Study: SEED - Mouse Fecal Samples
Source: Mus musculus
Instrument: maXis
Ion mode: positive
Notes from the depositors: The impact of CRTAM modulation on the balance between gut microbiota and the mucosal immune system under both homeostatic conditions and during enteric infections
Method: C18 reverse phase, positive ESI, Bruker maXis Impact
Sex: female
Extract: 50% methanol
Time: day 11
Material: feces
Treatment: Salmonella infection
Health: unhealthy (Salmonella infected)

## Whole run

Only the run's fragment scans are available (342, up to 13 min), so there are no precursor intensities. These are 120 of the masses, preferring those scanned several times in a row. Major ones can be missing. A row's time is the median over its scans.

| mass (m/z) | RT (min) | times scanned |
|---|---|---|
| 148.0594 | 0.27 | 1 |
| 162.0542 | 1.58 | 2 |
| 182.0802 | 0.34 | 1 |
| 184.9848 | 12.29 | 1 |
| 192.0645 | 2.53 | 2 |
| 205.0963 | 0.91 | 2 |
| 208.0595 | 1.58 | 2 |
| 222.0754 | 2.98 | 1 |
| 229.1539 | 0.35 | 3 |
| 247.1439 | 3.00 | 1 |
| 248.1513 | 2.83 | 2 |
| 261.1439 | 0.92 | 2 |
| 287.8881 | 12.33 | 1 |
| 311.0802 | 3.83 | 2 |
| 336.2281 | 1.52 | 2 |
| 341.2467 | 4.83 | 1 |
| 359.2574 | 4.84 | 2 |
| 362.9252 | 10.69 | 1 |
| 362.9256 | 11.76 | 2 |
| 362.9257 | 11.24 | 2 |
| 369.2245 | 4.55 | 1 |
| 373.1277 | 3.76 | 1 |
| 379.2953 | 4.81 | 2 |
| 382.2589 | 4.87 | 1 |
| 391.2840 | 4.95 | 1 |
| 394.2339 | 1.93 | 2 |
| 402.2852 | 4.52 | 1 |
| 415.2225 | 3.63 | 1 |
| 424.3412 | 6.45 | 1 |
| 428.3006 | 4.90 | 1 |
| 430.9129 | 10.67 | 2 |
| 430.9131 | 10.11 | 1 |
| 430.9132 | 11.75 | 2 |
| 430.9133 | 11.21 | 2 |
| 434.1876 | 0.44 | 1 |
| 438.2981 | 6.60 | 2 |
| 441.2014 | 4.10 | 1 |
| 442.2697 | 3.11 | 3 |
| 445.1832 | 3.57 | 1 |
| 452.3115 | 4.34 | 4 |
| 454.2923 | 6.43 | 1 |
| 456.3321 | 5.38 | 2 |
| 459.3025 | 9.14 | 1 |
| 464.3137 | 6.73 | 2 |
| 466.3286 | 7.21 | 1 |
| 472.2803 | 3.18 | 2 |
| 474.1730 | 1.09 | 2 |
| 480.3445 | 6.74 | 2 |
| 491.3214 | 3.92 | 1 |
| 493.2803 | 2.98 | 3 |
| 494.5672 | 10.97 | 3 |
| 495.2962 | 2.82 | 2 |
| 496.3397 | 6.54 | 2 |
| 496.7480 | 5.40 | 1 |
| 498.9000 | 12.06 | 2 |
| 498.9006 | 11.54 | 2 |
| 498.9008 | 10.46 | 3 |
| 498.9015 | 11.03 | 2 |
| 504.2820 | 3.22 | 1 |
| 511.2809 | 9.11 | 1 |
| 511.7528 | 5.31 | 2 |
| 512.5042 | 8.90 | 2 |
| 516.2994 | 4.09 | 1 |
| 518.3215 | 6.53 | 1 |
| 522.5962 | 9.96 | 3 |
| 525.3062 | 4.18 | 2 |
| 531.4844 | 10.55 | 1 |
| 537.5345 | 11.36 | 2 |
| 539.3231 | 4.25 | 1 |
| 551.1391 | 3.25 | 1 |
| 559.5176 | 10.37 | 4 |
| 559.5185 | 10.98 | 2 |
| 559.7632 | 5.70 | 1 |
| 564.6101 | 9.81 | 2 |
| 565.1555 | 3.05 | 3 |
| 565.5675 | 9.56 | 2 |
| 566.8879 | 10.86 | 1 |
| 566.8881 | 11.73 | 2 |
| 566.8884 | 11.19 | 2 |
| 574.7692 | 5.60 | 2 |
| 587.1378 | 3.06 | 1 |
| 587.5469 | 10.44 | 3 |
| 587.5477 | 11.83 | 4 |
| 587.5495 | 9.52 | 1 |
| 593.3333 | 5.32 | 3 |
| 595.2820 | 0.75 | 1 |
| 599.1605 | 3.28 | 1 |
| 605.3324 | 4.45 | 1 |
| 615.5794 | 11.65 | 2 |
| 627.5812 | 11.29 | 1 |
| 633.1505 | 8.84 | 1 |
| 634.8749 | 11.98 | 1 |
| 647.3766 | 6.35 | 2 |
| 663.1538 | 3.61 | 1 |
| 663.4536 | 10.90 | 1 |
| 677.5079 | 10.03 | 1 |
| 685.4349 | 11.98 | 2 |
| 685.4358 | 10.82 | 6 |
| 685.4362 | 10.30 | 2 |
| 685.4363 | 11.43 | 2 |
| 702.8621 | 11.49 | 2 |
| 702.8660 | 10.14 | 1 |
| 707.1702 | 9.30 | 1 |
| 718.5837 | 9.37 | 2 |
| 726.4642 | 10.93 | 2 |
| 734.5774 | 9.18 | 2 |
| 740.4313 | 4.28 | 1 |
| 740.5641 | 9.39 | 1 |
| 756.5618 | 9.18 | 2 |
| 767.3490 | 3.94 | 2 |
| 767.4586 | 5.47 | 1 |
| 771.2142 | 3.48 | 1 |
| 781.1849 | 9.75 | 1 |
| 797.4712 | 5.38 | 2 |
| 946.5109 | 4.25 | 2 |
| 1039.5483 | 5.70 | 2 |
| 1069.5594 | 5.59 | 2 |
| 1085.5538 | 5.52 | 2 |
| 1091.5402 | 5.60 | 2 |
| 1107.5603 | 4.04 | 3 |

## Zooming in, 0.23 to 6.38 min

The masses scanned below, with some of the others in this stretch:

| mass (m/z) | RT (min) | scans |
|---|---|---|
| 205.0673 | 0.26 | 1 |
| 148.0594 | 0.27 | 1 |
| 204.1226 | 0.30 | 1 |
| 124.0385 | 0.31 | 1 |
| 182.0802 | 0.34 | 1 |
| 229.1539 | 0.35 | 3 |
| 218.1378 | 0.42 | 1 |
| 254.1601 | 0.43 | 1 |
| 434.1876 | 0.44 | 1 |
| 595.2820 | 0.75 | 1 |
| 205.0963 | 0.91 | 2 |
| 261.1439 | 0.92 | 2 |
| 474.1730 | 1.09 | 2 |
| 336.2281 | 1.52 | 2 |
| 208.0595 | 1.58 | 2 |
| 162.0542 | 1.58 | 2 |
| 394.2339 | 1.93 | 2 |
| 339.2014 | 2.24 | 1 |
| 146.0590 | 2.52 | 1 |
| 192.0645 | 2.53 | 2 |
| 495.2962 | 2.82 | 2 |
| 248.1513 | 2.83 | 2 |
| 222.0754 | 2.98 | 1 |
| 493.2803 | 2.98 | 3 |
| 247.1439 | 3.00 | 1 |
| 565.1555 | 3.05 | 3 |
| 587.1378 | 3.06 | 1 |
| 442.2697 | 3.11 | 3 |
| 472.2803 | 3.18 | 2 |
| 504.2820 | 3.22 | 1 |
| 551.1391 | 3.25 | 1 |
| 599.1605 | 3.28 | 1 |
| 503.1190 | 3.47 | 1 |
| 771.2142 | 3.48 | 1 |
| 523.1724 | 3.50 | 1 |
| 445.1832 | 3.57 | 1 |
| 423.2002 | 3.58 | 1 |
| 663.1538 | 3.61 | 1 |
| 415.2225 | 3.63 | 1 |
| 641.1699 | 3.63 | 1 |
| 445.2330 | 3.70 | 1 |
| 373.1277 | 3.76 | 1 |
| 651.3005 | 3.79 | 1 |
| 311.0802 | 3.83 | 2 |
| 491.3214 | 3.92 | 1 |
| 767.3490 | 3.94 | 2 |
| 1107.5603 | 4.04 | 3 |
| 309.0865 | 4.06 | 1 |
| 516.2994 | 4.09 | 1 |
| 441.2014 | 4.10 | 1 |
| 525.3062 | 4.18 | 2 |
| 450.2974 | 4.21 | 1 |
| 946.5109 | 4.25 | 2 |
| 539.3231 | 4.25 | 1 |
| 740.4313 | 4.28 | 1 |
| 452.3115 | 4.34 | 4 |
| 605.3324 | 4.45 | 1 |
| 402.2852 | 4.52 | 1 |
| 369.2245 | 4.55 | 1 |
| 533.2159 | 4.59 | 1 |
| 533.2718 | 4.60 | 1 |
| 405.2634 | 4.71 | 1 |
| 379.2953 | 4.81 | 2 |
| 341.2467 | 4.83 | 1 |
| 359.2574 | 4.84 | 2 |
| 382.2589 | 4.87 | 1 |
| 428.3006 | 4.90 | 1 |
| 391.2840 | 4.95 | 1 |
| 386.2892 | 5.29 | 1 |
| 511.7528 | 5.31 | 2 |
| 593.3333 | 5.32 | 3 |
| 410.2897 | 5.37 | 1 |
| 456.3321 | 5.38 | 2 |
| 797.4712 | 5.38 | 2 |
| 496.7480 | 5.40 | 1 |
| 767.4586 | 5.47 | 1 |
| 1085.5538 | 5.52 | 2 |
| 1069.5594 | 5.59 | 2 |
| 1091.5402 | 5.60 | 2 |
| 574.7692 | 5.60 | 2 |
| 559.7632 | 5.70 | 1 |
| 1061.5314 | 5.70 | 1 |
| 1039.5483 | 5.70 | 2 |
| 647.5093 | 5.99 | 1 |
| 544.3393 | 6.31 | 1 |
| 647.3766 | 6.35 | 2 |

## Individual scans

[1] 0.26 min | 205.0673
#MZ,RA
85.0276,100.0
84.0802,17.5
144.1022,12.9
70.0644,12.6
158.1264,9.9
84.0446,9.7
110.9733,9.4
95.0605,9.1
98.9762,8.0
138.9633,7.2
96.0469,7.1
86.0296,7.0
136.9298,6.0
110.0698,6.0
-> Small ions: 110.0698 C5H8N3+, 84.0802 C5H10N+, 70.0644 C4H8N+. Commonly read as 84.0802 (lysine or pipecolate immonium), though other structures fit.

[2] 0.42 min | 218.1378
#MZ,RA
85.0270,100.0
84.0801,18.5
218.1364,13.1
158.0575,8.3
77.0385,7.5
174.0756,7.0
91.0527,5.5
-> Ion formula probably C10H20NO4+.
Fragment ions:
- 77.0385 C6H5+
- 84.0801 C5H10N+ (loss of C5H10O4)
- 85.0270 C4H5O2+ (loss of C6H15NO2)
- 91.0527 C7H7+
- 174.0756 C7H12NO4+ (loss of C3H8)
- 218.1364 C10H20NO4+ precursor

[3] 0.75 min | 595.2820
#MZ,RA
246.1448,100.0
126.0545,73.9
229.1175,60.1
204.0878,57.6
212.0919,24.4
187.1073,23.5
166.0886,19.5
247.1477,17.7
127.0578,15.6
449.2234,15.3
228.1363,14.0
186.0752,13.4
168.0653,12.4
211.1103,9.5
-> Likely formula C24H42N4O13 ([M+H]+, ion C24H43N4O13+).
Fragment ions:
- 126.0545 C6H8NO2+
- 168.0653 C8H10NO3+
- 186.0752 C8H12NO4+
- 187.1073 C8H15N2O3+
- 204.0878 C11H12N2O2+•
- 211.1103 C15H15O+
- 212.0919 C13H12N2O+•
- 228.1363 C15H18NO+
- 229.1175 C10H17N2O4+
- 449.2234 C18H33N4O9+ (loss of C6H10O4)

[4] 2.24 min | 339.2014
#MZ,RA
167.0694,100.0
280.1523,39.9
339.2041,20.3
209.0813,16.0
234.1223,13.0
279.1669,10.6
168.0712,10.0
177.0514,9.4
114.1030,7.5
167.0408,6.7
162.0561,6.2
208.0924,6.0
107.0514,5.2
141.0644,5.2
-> Ranked ion formulas (unconfirmed): C16H27N4O4+, score 0.08. Small ions: 141.0644 C6H9N2O2+.

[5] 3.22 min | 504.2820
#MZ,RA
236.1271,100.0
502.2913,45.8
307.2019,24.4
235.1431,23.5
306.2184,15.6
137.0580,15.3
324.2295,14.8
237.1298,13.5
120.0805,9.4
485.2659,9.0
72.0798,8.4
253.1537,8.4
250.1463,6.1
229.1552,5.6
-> Likely formula C25H37N5O6 ([M+H]+, ion C25H38N5O6+). This scan alone may not settle the call.
Fragment ions:
- 72.0798 C4H10N+
- 120.0805 C8H10N+
- 137.0580 C8H9O2+
- 235.1431 C13H19N2O2+
- 236.1271 C13H18NO3+
- 253.1537 C13H21N2O3+
- 306.2184 C22H28N+ (loss of C3H10N4O6)
- 324.2295 C22H30NO+ (loss of C3H8N4O5)

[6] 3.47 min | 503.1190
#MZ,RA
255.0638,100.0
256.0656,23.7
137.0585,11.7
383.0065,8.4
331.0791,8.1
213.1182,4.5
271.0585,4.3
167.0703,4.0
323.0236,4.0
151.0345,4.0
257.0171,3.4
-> Ion formula probably C24H23O12+.
Fragment ions:
- 137.0585 C8H9O2+
- 167.0703 C9H11O3+
- 255.0638 C15H11O4+
- 271.0585 C15H11O5+
- 323.0236 C10H11O12+ (loss of C14H12)
- 331.0791 C17H15O7+ (loss of C7H8O5)
Structure candidates for C24H22O12 [M+H]+, most likely first:
- O=C(O)CC(=O)OCC1OC(Oc2cc(O)c3c(=O)c(-c4ccccc4)coc3c2)C(O)C(O)C1O 0.22
- O=C(O)CC(=O)OC1C(Oc2ccc3c(=O)c(-c4ccc(O)cc4)coc3c2)OC(CO)C(O)C1O 0.11
- Malonyldaidzin, O=C(O)CC(=O)OCC1OC(Oc2ccc3c(=O)c(-c4ccc(O)cc4)coc3c2)C(O)C(O)C1O 0.08
- O=C(O)CC(=O)Oc1ccc(-c2coc3cc(OC4OC(CO)C(O)C(O)C4O)ccc3c2=O)cc1 0.04
- O=C(CC(=O)OC1OC(CO)C(O)C(O)C1O)Oc1ccc2c(=O)c(-c3ccc(O)cc3)coc2c1 0.03
- none of these 0.52

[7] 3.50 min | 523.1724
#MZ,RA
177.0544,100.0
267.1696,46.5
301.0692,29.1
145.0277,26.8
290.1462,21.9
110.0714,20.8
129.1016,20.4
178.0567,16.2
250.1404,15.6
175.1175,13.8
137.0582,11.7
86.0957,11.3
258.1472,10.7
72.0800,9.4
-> Likely formula C24H30N2O9S ([M+H]+, ion C24H31N2O9S+). Class: Cinnamic acids and derivatives. This scan alone may not settle the call.
Fragment ions:
- 72.0800 C4H10N+
- 86.0957 C5H12N+
- 129.1016 C6H13N2O+
- 137.0582 C8H9O2+
- 145.0277 C9H5O2+
- 177.0544 C10H9O3+
- 258.1472 C16H20NO2+
- 267.1696 C14H23N2O3+
Structure candidates for C24H30N2O9S [M+H]+, most likely first:
- COc1cc(CCC(=O)NCCCCNC(=O)C=Cc2ccc(OS(=O)(=O)O)c(OC)c2)ccc1O (in silico) 0.15
- none of these 0.85

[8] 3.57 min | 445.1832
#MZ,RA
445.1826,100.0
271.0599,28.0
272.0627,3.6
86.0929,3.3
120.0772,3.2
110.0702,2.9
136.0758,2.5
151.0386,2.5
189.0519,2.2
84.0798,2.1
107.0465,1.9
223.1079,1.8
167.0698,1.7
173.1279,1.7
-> The ion is C22H30NaO8+. Another ion of the same compound would help confirm this.

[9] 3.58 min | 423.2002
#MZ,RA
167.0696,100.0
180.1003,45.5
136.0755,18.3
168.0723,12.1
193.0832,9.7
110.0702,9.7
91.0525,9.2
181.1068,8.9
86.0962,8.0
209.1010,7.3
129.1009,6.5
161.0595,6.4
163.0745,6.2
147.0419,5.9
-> Likely formula C22H30O8 ([M+H]+, ion C22H31O8+). This scan alone may not settle the call.
Fragment ions:
- 161.0595 C10H9O2+
- 163.0745 C10H11O2+
- 167.0696 C9H11O3+
- 181.1068 C7H17O5+
- 209.1010 C8H17O6+
Structure candidates for C22H30O8 [M+H]+, most likely first:
- 5,5'-Dimethoxysecoisolariciresinol, COc1cc(CC(CO)C(CO)Cc2cc(OC)c(O)c(OC)c2)cc(OC)c1O 0.45
- COc1cc(CC(O)C(O)CC(O)CCc2cc(OC)c(O)c(OC)c2)ccc1O 0.03
- none of these 0.52

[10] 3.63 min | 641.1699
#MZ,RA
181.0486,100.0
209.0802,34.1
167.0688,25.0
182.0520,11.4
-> Ion formula probably C28H33O17+.
Fragment ions:
- 167.0688 C9H11O3+
- 181.0486 C9H9O4+
- 209.0802 C11H13O4+

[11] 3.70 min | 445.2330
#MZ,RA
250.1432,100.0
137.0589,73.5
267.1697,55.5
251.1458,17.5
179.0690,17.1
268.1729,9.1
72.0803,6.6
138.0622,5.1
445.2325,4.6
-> Tentatively JBIR-94, COc1cc(CCC(=O)NCCCCNC(=O)CCc2ccc(O)c(OC)c2)ccc1O (C24H32N2O6, [M+H]+). Class: Phenols.
Fragment ions:
- 72.0803 C4H10N+
- 137.0589 C8H9O2+
- 179.0690 C10H11O3+
- 250.1432 C14H20NO3+ (loss of C10H13NO3)
- 267.1697 C14H23N2O3+ (loss of C10H10O3)
- 445.2325 C24H33N2O6+ precursor
Structure candidates for C24H32N2O6 [M+H]+, most likely first:
- JBIR-94, COc1cc(CCC(=O)NCCCCNC(=O)CCc2ccc(O)c(OC)c2)ccc1O 0.69
- none of these 0.31

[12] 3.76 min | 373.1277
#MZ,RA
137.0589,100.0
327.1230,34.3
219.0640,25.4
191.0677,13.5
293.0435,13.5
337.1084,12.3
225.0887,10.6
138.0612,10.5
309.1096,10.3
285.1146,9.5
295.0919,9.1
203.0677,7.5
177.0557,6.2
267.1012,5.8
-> Ion formula probably C20H21O7+. This scan alone may not settle the call.
Fragment ions:
- 137.0589 C8H9O2+
- 219.0640 C12H11O4+ (loss of C8H10O3)
- 225.0887 C15H13O2+ (loss of C5H8O5)
- 267.1012 C17H15O3+ (loss of C3H6O4)
- 293.0435 C17H9O5+
- 309.1096 C19H17O4+ (loss of CH2O2 + H2O)

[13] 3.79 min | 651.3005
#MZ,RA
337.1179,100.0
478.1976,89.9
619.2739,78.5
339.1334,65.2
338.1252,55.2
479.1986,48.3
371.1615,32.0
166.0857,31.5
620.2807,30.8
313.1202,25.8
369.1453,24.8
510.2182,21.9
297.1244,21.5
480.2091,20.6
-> Likely formula C34H42N4O9 ([M+H]+, ion C34H43N4O9+). Class: Tetrapyrroles and derivatives.
Fragment ions:
- 166.0857 C9H12NO2+
- 313.1202 C22H17O2+
- 337.1179 C19H17N2O4+
- 338.1252 C22H16N3O+
- 339.1334 C19H19N2O4+
- 369.1453 C25H21O3+
- 371.1615 C25H23O3+
- 478.1976 C31H28NO4+
- 479.1986 C23H31N2O9+ (loss of C11H12N2)
- 480.2091 C26H30N3O6+ (loss of C8H13NO3)
- 510.2182 C27H32N3O7+ (loss of C7H11NO2)
- 619.2739 C33H39N4O8+ (loss of CH4O)
- 620.2807 C33H40N4O8+•
Structure candidates for C34H42N4O9 [M+H]+, most likely first:
- COC(=O)C1C(=O)c2c([nH]c(CC3NC(=O)C(C)=C3CCO)c2C)C1c1[nH]c(CC2NC(=O)C(CCO)=C2C)c(C)c1CCC(=O)O (in silico) 0.17
- none of these 0.83

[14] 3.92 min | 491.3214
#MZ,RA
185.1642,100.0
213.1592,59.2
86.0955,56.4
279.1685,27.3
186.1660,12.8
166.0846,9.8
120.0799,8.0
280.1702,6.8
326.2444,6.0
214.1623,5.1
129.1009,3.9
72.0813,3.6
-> Tentatively CC(C)CC(N)C(=O)NC(CC(C)C)C(=O)NC(C(=O)NC(Cc1ccccc1)C(=O)O)C(C)C or a related isomer (C26H42N4O5, [M+H]+). Class: Polypeptides.
Fragment ions:
- 86.0955 C5H12N+
- 120.0799 C8H10N+
- 166.0846 C9H12NO2+
- 185.1642 C10H21N2O+
- 213.1592 C11H21N2O2+
- 279.1685 C15H23N2O3+

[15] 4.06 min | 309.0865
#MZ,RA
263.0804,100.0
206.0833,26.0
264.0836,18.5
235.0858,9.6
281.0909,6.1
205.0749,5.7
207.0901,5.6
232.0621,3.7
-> Likely Flazin, O=C(O)c1cc2c([nH]c3ccccc32)c(-c2ccc(CO)o2)n1 (C17H12N2O4, [M+H]+). Class: Harmala alkaloids.
Fragment ions:
- 205.0749 C14H9N2+ (loss of C3H4O4)
- 206.0833 C14H10N2+•
- 207.0901 C14H11N2+ (loss of C3H2O4)
- 235.0858 C15H11N2O+ (loss of C2H2O3)
- 263.0804 C16H11N2O2+ (loss of CH2O2)
- 281.0909 C16H13N2O3+ (loss of CO)
Structure candidates for C17H12N2O4 [M+H]+, most likely first:
- Flazin, O=C(O)c1cc2c([nH]c3ccccc32)c(-c2ccc(CO)o2)n1 0.81
- none of these 0.19

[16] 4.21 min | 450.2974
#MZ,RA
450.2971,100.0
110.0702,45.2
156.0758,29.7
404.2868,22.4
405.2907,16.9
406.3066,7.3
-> Losses from the precursor: CO2 to 406.3066. Small ions: 110.0702 C5H8N3+. Commonly read as 110.0702 (histidine immonium), though other structures fit.

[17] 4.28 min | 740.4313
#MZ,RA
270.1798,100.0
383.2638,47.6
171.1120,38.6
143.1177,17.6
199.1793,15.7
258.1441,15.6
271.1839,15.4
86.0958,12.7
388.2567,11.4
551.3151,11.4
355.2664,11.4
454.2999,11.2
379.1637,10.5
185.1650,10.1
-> Small ions: 143.1177 C7H15N2O+, 86.0958 C5H12N+.

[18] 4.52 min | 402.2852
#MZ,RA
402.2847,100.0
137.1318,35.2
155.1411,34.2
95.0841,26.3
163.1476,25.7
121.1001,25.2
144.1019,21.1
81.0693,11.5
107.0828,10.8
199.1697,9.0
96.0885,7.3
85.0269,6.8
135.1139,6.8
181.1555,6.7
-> Likely formula C21H39NO6 ([M+H]+, ion C21H40NO6+).
Fragment ions:
- 81.0693 C6H9+
- 85.0269 C4H5O2+
- 95.0841 C7H11+
- 121.1001 C9H13+
- 137.1318 C10H17+
- 144.1019 C7H14NO2+
- 155.1411 C10H19O+
- 163.1476 C12H19+
- 402.2847 C21H40NO6+ precursor

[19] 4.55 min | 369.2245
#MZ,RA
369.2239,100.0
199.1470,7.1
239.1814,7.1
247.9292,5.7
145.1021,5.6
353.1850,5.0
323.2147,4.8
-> The ion is C18H34NaO6+. Another ion of the same compound would help confirm this.

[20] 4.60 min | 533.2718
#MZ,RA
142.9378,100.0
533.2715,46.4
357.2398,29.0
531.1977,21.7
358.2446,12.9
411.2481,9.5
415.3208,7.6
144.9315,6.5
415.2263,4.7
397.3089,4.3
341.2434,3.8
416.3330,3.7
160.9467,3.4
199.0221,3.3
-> Ion formula probably C27H42NaO9+. Much of the strong signal is not assigned to this ion.

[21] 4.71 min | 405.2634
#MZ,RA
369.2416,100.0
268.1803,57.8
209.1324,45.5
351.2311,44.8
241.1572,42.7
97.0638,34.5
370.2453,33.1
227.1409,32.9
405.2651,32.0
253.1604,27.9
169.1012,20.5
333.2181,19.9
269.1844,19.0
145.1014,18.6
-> Tentatively 7alpha,12alpha-dihydroxy-3-oxochol-4-en-24-oate, CC(CCC(=O)O)C1CCC2C3C(O)CC4=CC(=O)CCC4(C)C3CC(O)C12C or a related isomer (C24H36O5, [M+H]+). Class: Steroids and steroid derivatives.
Fragment ions:
- 97.0638 C6H9O+
- 169.1012 C13H13+
- 209.1324 C16H17+
- 227.1409 C16H19O+ (loss of C8H18O4)
- 241.1572 C17H21O+ (loss of C7H16O4)
- 268.1803 C19H24O+•
- 333.2181 C24H29O+
- 351.2311 C24H31O2+ (loss of 3 H2O)
- 369.2416 C24H33O3+ (loss of 2 H2O)
- 405.2651 C24H37O5+ precursor
Structure candidates for C24H36O5 [M+H]+, most likely first:
- 7alpha,12alpha-dihydroxy-3-oxochol-4-en-24-oate, CC(CCC(=O)O)C1CCC2C3C(O)CC4=CC(=O)CCC4(C)C3CC(O)C12C 0.36
- 3alpha,12alpha-Dihydroxy-6-oxo-5beta-chol-7-en-24-oic Acid, CC(CCC(=O)O)C1CCC2C3=CC(=O)C4CC(O)CCC4(C)C3CC(O)C21C 0.12
- none of these 0.52

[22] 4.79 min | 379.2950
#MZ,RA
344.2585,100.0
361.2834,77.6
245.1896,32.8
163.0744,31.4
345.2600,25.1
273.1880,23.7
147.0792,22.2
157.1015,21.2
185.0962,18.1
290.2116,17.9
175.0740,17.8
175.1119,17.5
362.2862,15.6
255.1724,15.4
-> Likely formula C22H38N2O3 ([M+H]+, ion C22H39N2O3+).
Fragment ions:
- 147.0792 C10H11O+
- 163.0744 C10H11O2+
- 175.0740 C11H11O2+
- 245.1896 C17H25O+ (loss of C5H14N2O2)
- 344.2585 C22H34NO2+ (loss of H2O + NH3)
- 361.2834 C22H37N2O2+ (loss of H2O)

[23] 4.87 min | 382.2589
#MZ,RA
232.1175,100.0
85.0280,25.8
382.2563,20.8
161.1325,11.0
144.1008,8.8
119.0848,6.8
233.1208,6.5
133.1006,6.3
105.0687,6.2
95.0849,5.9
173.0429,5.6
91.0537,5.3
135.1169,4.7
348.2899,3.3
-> Likely formula C21H35NO5 ([M+H]+, ion C21H36NO5+). Class: Fatty Acyls.
Fragment ions:
- 85.0280 C4H5O2+
- 91.0537 C7H7+
- 95.0849 C7H11+
- 105.0687 C8H9+
- 119.0848 C9H11+
- 133.1006 C10H13+
- 135.1169 C10H15+
- 144.1008 C7H14NO2+
- 161.1325 C12H17+
- 173.0429 C7H9O5+
- 232.1175 C10H18NO5+ (loss of C11H18)
- 382.2563 C21H36NO5+ precursor

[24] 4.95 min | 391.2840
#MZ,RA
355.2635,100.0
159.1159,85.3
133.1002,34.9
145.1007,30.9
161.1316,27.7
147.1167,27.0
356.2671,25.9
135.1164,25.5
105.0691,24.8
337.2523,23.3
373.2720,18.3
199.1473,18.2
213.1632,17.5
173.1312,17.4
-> Likely formula C24H38O4 ([M+H]+, ion C24H39O4+). Class: Steroids and steroid derivatives.
Fragment ions:
- 105.0691 C8H9+
- 133.1002 C10H13+
- 135.1164 C10H15+
- 145.1007 C11H13+
- 147.1167 C11H15+
- 159.1159 C12H15+
- 161.1316 C12H17+
- 173.1312 C13H17+
- 199.1473 C15H19+ (loss of C9H20O4)
- 213.1632 C16H21+ (loss of C8H18O4)
- 337.2523 C24H33O+ (loss of 3 H2O)
- 373.2720 C24H37O3+ (loss of H2O)
Structure candidates, most likely first:
- CC(CCC(=O)O)C1CCC2C3CC(=O)C4CC(O)CCC4(C)C3CCC12C as [M+H]+ 0.16
- 3beta,7beta-Dihydroxychol-5-en-24-oic Acid, CC(CCC(=O)O)C1CCC2C3C(O)C=C4CC(O)CCC4(C)C3CCC12C as [M+H]+ 0.06
- Muricholic acid, CC(CCC(=O)O)C1CCC2C3C(O)C(O)C4CC(O)CCC4(C)C3CCC12C as [M+H-H2O]+ 0.04
- 12alpha-hydroxy-3-oxo-5beta-cholan-24-oate, CC(CCC(=O)O)C1CCC2C3CCC4CC(=O)CCC4(C)C3CC(O)C12C as [M+H]+ 0.04
- none of these 0.70

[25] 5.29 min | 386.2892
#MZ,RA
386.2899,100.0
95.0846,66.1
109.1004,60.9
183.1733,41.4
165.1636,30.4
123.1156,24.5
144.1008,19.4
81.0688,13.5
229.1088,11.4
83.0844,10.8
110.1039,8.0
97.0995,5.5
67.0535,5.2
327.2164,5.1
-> Likely formula C21H39NO5 ([M+H]+, ion C21H40NO5+).
Fragment ions:
- 67.0535 C5H7+
- 81.0688 C6H9+
- 83.0844 C6H11+
- 95.0846 C7H11+
- 109.1004 C8H13+
- 123.1156 C9H15+
- 144.1008 C7H14NO2+
- 165.1636 C12H21+
- 183.1733 C12H23O+
- 327.2164 C18H31O5+ (loss of C3H9N)
- 386.2899 C21H40NO5+ precursor

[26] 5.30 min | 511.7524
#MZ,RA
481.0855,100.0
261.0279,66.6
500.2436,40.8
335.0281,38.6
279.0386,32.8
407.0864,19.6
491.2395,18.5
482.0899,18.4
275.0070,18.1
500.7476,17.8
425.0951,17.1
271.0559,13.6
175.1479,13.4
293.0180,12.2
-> Unassigned.

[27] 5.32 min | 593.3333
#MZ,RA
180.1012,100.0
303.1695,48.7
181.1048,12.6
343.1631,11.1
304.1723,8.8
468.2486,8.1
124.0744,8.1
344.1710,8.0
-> Tentatively Urobilinogen, CCC1=C(C)C(Cc2[nH]c(Cc3[nH]c(CC4NC(=O)C(C)=C4CC)c(C)c3CCC(=O)O)c(CCC(=O)O)c2C)NC1=O (C33H44N4O6, [M+H]+). Class: Tetrapyrroles and derivatives.
Fragment ions:
- 124.0744 C7H10NO+
- 180.1012 C10H14NO2+
- 303.1695 C17H23N2O3+
- 343.1631 C19H23N2O4+
Structure candidates for C33H44N4O6 [M+H]+, most likely first:
- Urobilinogen, CCC1=C(C)C(Cc2[nH]c(Cc3[nH]c(CC4NC(=O)C(C)=C4CC)c(C)c3CCC(=O)O)c(CCC(=O)O)c2C)NC1=O 0.65
- CCC1=C(C)C(Cc2[nH]c(Cc3[nH]c(CC4NC(=O)C(CC)=C4C)c(C)c3CCC(=O)O)c(CCC(=O)O)c2C)NC1=O 0.06
- none of these 0.29

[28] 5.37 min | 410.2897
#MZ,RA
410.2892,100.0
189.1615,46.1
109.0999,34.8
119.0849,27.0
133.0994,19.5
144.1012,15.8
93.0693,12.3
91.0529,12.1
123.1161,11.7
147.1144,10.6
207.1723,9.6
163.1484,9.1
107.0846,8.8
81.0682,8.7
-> Likely formula C23H39NO5 ([M+H]+, ion C23H40NO5+).
Fragment ions:
- 91.0529 C7H7+
- 93.0693 C7H9+
- 107.0846 C8H11+
- 109.0999 C8H13+
- 119.0849 C9H11+
- 123.1161 C9H15+
- 133.0994 C10H13+
- 144.1012 C7H14NO2+
- 189.1615 C14H21+
- 207.1723 C14H23O+
- 410.2892 C23H40NO5+ precursor

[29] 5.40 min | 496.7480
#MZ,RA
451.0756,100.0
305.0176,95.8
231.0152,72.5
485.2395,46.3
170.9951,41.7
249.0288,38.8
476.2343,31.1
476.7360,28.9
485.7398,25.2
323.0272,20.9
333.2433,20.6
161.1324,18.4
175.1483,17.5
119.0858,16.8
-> Small ions: 161.1324 C12H17+, 119.0858 C9H11+.

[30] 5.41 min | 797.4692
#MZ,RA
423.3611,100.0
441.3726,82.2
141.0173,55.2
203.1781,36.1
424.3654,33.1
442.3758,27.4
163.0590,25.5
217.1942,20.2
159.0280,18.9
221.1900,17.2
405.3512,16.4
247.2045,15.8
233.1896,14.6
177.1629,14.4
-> Tentatively Soyasaponin III, CC1(C)CC(O)C2(C)CCC3(C)C(=CCC4C5(C)CCC(OC6OC(C(=O)O)C(O)C(O)C6OC6OC(CO)C(O)C(O)C6O)C(C)(CO)C5CCC43C)C2C1 or a related isomer (C42H68O14, [M+H]+).
Fragment ions:
- 141.0173 C6H5O4+
- 159.0280 C6H7O5+
- 163.0590 C6H11O5+
- 177.1629 C13H21+
- 203.1781 C15H23+
- 217.1942 C16H25+
- 221.1900 C15H25O+
- 233.1896 C16H25O+
- 247.2045 C17H27O+
- 405.3512 C30H45+
- 423.3611 C30H47O+
- 441.3726 C30H49O2+
Structure candidates for C42H68O14 [M+H]+, most likely first:
- Soyasaponin III, CC1(C)CC(O)C2(C)CCC3(C)C(=CCC4C5(C)CCC(OC6OC(C(=O)O)C(O)C(O)C6OC6OC(CO)C(O)C(O)C6O)C(C)(CO)C5CCC43C)C2C1 0.28
- none of these 0.72

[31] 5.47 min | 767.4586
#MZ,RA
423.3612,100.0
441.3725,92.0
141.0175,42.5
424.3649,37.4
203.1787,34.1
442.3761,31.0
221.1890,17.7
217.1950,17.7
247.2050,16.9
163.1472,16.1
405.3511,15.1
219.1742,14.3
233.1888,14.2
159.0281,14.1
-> Likely Soyasaponin IV, CC1(C)CC(O)C2(C)CCC3(C)C(=CCC4C5(C)CCC(OC6OC(C(=O)O)C(O)C(O)C6OC6OCC(O)C(O)C6O)C(C)(CO)C5CCC43C)C2C1 or a close isomer (C41H66O13, [M+H]+).
Fragment ions:
- 141.0175 C6H5O4+
- 159.0281 C6H7O5+
- 163.1472 C12H19+
- 203.1787 C15H23+
- 217.1950 C16H25+
- 219.1742 C15H23O+
- 221.1890 C15H25O+
- 233.1888 C16H25O+
- 247.2050 C17H27O+
- 405.3511 C30H45+
- 423.3612 C30H47O+
- 441.3725 C30H49O2+
Structure candidates for C41H66O13 [M+H]+, most likely first:
- Soyasaponin IV, CC1(C)CC(O)C2(C)CCC3(C)C(=CCC4C5(C)CCC(OC6OC(C(=O)O)C(O)C(O)C6OC6OCC(O)C(O)C6O)C(C)(CO)C5CCC43C)C2C1 0.31
- CC1(C)CC(O)C2(C)CCC3(C)C(=CCC4C5(C)CCC(OC6OC(C(=O)O)C(O)C(O)C6OC6OC(CO)C(O)C6O)C(C)(CO)C5CCC43C)C2C1 0.05
- none of these 0.64

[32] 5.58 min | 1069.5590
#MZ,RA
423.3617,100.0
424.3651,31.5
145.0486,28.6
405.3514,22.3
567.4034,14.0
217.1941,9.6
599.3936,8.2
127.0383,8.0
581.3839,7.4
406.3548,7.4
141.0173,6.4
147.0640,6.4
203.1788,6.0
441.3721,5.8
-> Likely Soyasaponin bg, CC1=C(O)C(=O)CC(OC2CC(C)(C)CC3C4=CCC5C6(C)CCC(OC7OC(C(=O)O)C(O)C(O)C7OC7OC(CO)C(O)C(O)C7OC7OC(C)C(O)C(O)C7O)C(C)(CO)C6CCC5(C)C4(C)CCC23C)O1 or a close isomer (C54H84O21, [M+H]+).
Fragment ions:
- 127.0383 C6H7O3+
- 141.0173 C6H5O4+
- 145.0486 C6H9O4+
- 147.0640 C6H11O4+
- 203.1788 C15H23+
- 217.1941 C16H25+
- 405.3514 C30H45+
- 423.3617 C30H47O+
- 441.3721 C30H49O2+

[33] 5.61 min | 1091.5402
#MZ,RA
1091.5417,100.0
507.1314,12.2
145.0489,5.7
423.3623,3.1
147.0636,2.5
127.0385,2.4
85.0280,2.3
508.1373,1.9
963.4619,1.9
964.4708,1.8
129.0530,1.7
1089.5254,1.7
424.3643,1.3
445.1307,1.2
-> Comes out with scan 32, and together they fit one molecule, C54H84O21, as [M+H]+ there and [M+Na]+ here. From this scan alone: Small ions: 127.0385 C6H7O3+, 85.0280 C4H5O2+.

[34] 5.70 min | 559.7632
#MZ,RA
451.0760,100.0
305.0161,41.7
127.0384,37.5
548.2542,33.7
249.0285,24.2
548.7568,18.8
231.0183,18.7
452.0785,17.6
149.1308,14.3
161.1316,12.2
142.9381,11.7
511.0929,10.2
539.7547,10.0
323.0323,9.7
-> Losses from the precursor: HF to 539.7547. Small ions: 161.1316 C12H17+, 149.1308 C11H17+, 127.0384 C6H7O3+.

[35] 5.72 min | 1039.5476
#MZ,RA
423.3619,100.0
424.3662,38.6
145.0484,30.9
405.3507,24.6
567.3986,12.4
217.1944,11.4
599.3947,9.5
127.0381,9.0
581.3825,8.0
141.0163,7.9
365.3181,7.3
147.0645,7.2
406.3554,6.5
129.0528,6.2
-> Likely 3-Rha(1-2)Ara(1-2)GluA-22-DDMP Soyasaponenol B (NMR), CC1=C(O)C(=O)CC(OC2CC(C)(C)CC3C4=CCC5C6(C)CCC(OC7OC(C(=O)O)C(O)C(O)C7OC7OCC(O)C(O)C7OC7OC(C)C(O)C(O)C7O)C(C)(CO)C6CCC5(C)C4(C)CCC23C)O1 or a close isomer (C53H82O20, [M+H]+). Class: Organooxygen compounds.
Fragment ions:
- 127.0381 C6H7O3+
- 129.0528 C6H9O3+
- 145.0484 C6H9O4+
- 147.0645 C6H11O4+
- 217.1944 C16H25+
- 365.3181 C27H41+
- 405.3507 C30H45+
- 423.3619 C30H47O+
- 599.3947 C29H59O12+

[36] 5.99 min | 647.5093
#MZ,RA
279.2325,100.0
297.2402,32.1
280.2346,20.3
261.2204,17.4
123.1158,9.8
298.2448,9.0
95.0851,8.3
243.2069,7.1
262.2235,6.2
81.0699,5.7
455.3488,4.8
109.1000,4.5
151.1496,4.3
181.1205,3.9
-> Ion formula probably C36H71O9+.

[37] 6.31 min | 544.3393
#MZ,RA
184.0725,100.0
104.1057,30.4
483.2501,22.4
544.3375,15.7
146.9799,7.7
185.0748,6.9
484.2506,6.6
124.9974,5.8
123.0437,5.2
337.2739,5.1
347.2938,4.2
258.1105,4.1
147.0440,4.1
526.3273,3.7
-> Probably LPC 20:4, C28H50NO7P, as [M+H]+.
Fragment ions:
- 104.1057 C5H14NO+
- 123.0437 C7H7O2+
- 147.0440 C9H7O2+
- 184.0725 C5H15NO4P+
- 258.1105 C15H16NO3+
- 347.2938 C23H39O2+ (loss of C5H12NO5P)
- 544.3375 C28H51NO7P+ precursor

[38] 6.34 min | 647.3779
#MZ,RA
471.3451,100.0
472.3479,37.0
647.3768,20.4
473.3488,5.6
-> Likely formula C34H56O10 ([M+Na]+, ion C34H56NaO10+).
Fragment ions:
- 471.3451 C30H47O4+ (loss of C4H9NaO6)
- 647.3768 C34H56NaO10+ precursor

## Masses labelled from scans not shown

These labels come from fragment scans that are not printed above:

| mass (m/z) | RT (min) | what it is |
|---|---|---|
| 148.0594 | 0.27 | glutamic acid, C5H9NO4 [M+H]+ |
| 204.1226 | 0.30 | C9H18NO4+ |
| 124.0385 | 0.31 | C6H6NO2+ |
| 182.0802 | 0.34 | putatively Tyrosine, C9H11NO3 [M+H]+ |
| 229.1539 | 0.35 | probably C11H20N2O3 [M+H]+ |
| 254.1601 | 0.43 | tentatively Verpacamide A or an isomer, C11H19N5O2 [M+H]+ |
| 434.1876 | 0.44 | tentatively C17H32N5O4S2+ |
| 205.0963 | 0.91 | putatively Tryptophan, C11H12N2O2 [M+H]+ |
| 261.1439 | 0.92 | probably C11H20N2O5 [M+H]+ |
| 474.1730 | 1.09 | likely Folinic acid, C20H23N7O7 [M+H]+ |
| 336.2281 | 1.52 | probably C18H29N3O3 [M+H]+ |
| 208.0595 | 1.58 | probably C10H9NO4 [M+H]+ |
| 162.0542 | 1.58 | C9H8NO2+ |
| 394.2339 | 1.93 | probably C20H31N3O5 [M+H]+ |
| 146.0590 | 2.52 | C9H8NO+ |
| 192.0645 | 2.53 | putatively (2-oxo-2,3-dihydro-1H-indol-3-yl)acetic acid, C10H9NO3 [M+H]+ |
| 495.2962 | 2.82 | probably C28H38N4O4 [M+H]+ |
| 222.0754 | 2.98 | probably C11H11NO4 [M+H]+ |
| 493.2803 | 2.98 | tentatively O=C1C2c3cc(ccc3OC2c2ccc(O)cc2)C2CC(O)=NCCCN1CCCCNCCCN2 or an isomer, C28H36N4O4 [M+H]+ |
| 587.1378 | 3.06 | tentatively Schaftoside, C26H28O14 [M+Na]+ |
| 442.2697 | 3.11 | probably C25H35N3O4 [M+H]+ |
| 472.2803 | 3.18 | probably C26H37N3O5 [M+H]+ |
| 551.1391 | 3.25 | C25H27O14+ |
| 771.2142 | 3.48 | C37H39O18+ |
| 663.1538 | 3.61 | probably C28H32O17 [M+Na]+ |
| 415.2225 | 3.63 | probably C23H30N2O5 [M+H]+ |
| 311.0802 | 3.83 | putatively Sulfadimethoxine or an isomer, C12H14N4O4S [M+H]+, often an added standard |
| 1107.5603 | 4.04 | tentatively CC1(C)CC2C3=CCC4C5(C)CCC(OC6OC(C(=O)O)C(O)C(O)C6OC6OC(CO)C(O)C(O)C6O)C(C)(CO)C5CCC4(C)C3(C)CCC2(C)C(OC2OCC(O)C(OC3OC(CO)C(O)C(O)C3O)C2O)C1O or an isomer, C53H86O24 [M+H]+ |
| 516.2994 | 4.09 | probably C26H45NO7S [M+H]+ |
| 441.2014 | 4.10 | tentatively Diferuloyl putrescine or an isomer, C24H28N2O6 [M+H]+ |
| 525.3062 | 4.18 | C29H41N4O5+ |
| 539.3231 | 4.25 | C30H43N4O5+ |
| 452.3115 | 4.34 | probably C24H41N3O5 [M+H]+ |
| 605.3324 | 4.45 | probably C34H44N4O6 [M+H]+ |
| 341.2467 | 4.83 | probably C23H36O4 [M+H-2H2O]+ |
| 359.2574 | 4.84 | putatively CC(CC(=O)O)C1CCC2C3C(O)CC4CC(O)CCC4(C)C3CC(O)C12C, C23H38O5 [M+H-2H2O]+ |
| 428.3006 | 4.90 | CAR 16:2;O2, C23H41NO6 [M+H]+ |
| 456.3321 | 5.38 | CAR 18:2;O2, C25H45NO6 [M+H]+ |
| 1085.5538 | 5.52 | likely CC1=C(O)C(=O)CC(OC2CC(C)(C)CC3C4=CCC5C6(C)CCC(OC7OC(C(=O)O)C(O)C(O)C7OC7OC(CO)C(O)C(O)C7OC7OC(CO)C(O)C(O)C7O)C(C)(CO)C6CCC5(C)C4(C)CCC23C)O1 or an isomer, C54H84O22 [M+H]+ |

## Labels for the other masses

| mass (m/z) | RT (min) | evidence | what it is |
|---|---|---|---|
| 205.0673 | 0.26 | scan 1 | no label |
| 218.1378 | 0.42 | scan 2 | tentatively C10H20NO4+ |
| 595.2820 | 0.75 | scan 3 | probably C24H42N4O13 [M+H]+ |
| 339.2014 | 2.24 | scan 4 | no label |
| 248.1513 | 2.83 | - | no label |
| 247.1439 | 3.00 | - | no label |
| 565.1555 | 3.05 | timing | probably [M+H]+ of the molecule that gives 587.1378 (tentatively Schaftoside) |
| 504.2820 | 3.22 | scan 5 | probably C25H37N5O6 [M+H]+ |
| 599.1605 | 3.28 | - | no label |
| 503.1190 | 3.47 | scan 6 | tentatively C24H23O12+ |
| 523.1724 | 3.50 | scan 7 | probably C24H30N2O9S [M+H]+ |
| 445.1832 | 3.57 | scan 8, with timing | probably [M+Na]+ of the molecule that gives 423.2002 (C22H30O8) |
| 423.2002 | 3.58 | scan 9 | probably C22H30O8 [M+H]+ |
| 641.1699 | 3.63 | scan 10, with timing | probably [M+H]+ of the molecule that gives 663.1538 (C28H32O17) |
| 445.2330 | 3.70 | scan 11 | tentatively JBIR-94, C24H32N2O6 [M+H]+ |
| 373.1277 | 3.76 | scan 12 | tentatively C20H21O7+ |
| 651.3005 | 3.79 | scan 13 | probably C34H42N4O9 [M+H]+ |
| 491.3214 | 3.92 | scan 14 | tentatively CC(C)CC(N)C(=O)NC(CC(C)C)C(=O)NC(C(=O)NC(Cc1ccccc1)C(=O)O)C(C)C or an isomer, C26H42N4O5 [M+H]+ |
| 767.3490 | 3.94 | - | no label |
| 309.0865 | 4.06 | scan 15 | likely Flazin, C17H12N2O4 [M+H]+ |
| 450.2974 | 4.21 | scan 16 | no label |
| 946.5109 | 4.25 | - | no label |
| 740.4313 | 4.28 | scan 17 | no label |
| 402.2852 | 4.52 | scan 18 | probably C21H39NO6 [M+H]+ |
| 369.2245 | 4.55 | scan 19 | probably C18H34NaO6+ |
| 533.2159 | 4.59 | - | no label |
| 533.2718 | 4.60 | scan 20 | tentatively C27H42NaO9+ (the spectrum may be mixed) |
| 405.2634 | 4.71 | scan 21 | tentatively 7alpha,12alpha-dihydroxy-3-oxochol-4-en-24-oate or an isomer, C24H36O5 [M+H]+ |
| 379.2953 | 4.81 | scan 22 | probably C22H38N2O3 [M+H]+ |
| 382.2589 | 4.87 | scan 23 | probably C21H35NO5 [M+H]+ |
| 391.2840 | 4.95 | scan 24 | probably C24H38O4 [M+H]+ |
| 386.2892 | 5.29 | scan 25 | probably C21H39NO5 [M+H]+ |
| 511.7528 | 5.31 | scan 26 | no label |
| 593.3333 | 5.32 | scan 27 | tentatively Urobilinogen, C33H44N4O6 [M+H]+ |
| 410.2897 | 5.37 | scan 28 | probably C23H39NO5 [M+H]+ |
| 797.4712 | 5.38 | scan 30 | tentatively Soyasaponin III or an isomer, C42H68O14 [M+H]+ |
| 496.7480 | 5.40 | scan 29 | no label |
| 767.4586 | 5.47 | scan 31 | likely Soyasaponin IV or an isomer, C41H66O13 [M+H]+ |
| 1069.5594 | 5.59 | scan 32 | likely Soyasaponin bg or an isomer, C54H84O21 [M+H]+ |
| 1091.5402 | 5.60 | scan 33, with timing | probably [M+Na]+ of the molecule that gives 1069.5594 (likely Soyasaponin bg or an isomer) |
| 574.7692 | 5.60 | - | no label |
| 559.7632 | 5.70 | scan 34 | no label |
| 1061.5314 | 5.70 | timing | probably [M+Na]+ of the molecule that gives 1039.5483 (C53H82O20) |
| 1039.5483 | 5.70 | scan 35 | likely 3-Rha(1-2)Ara(1-2)GluA-22-DDMP Soyasaponenol B (NMR) or an isomer, C53H82O20 [M+H]+ |
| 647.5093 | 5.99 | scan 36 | tentatively C36H71O9+ |
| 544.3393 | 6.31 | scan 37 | likely LPC 20:4, C28H50NO7P [M+H]+ |
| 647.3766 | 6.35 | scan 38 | probably C34H56O10 [M+Na]+ |

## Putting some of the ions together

- At 3.06 min, 2 masses probably come from one molecule, tentatively Schaftoside (C26H28O14): 587.1378 [M+Na]+ and 565.1555 [M+H]+.
- At 3.58 min, 2 masses probably come from one molecule, C22H30O8: 423.2002 [M+H]+ and 445.1832 [M+Na]+.
- At 3.61 min, 2 masses probably come from one molecule, C28H32O17: 663.1538 [M+Na]+ and 641.1699 [M+H]+.
- At 5.59 min, 2 masses probably come from one molecule, likely Soyasaponin bg or an isomer (C54H84O21): 1069.5594 [M+H]+ and 1091.5402 [M+Na]+.
- At 5.70 min, 2 masses probably come from one molecule, likely 3-Rha(1-2)Ara(1-2)GluA-22-DDMP Soyasaponenol B (NMR) or an isomer (C53H82O20): 1039.5483 [M+H]+ and 1061.5314 [M+Na]+.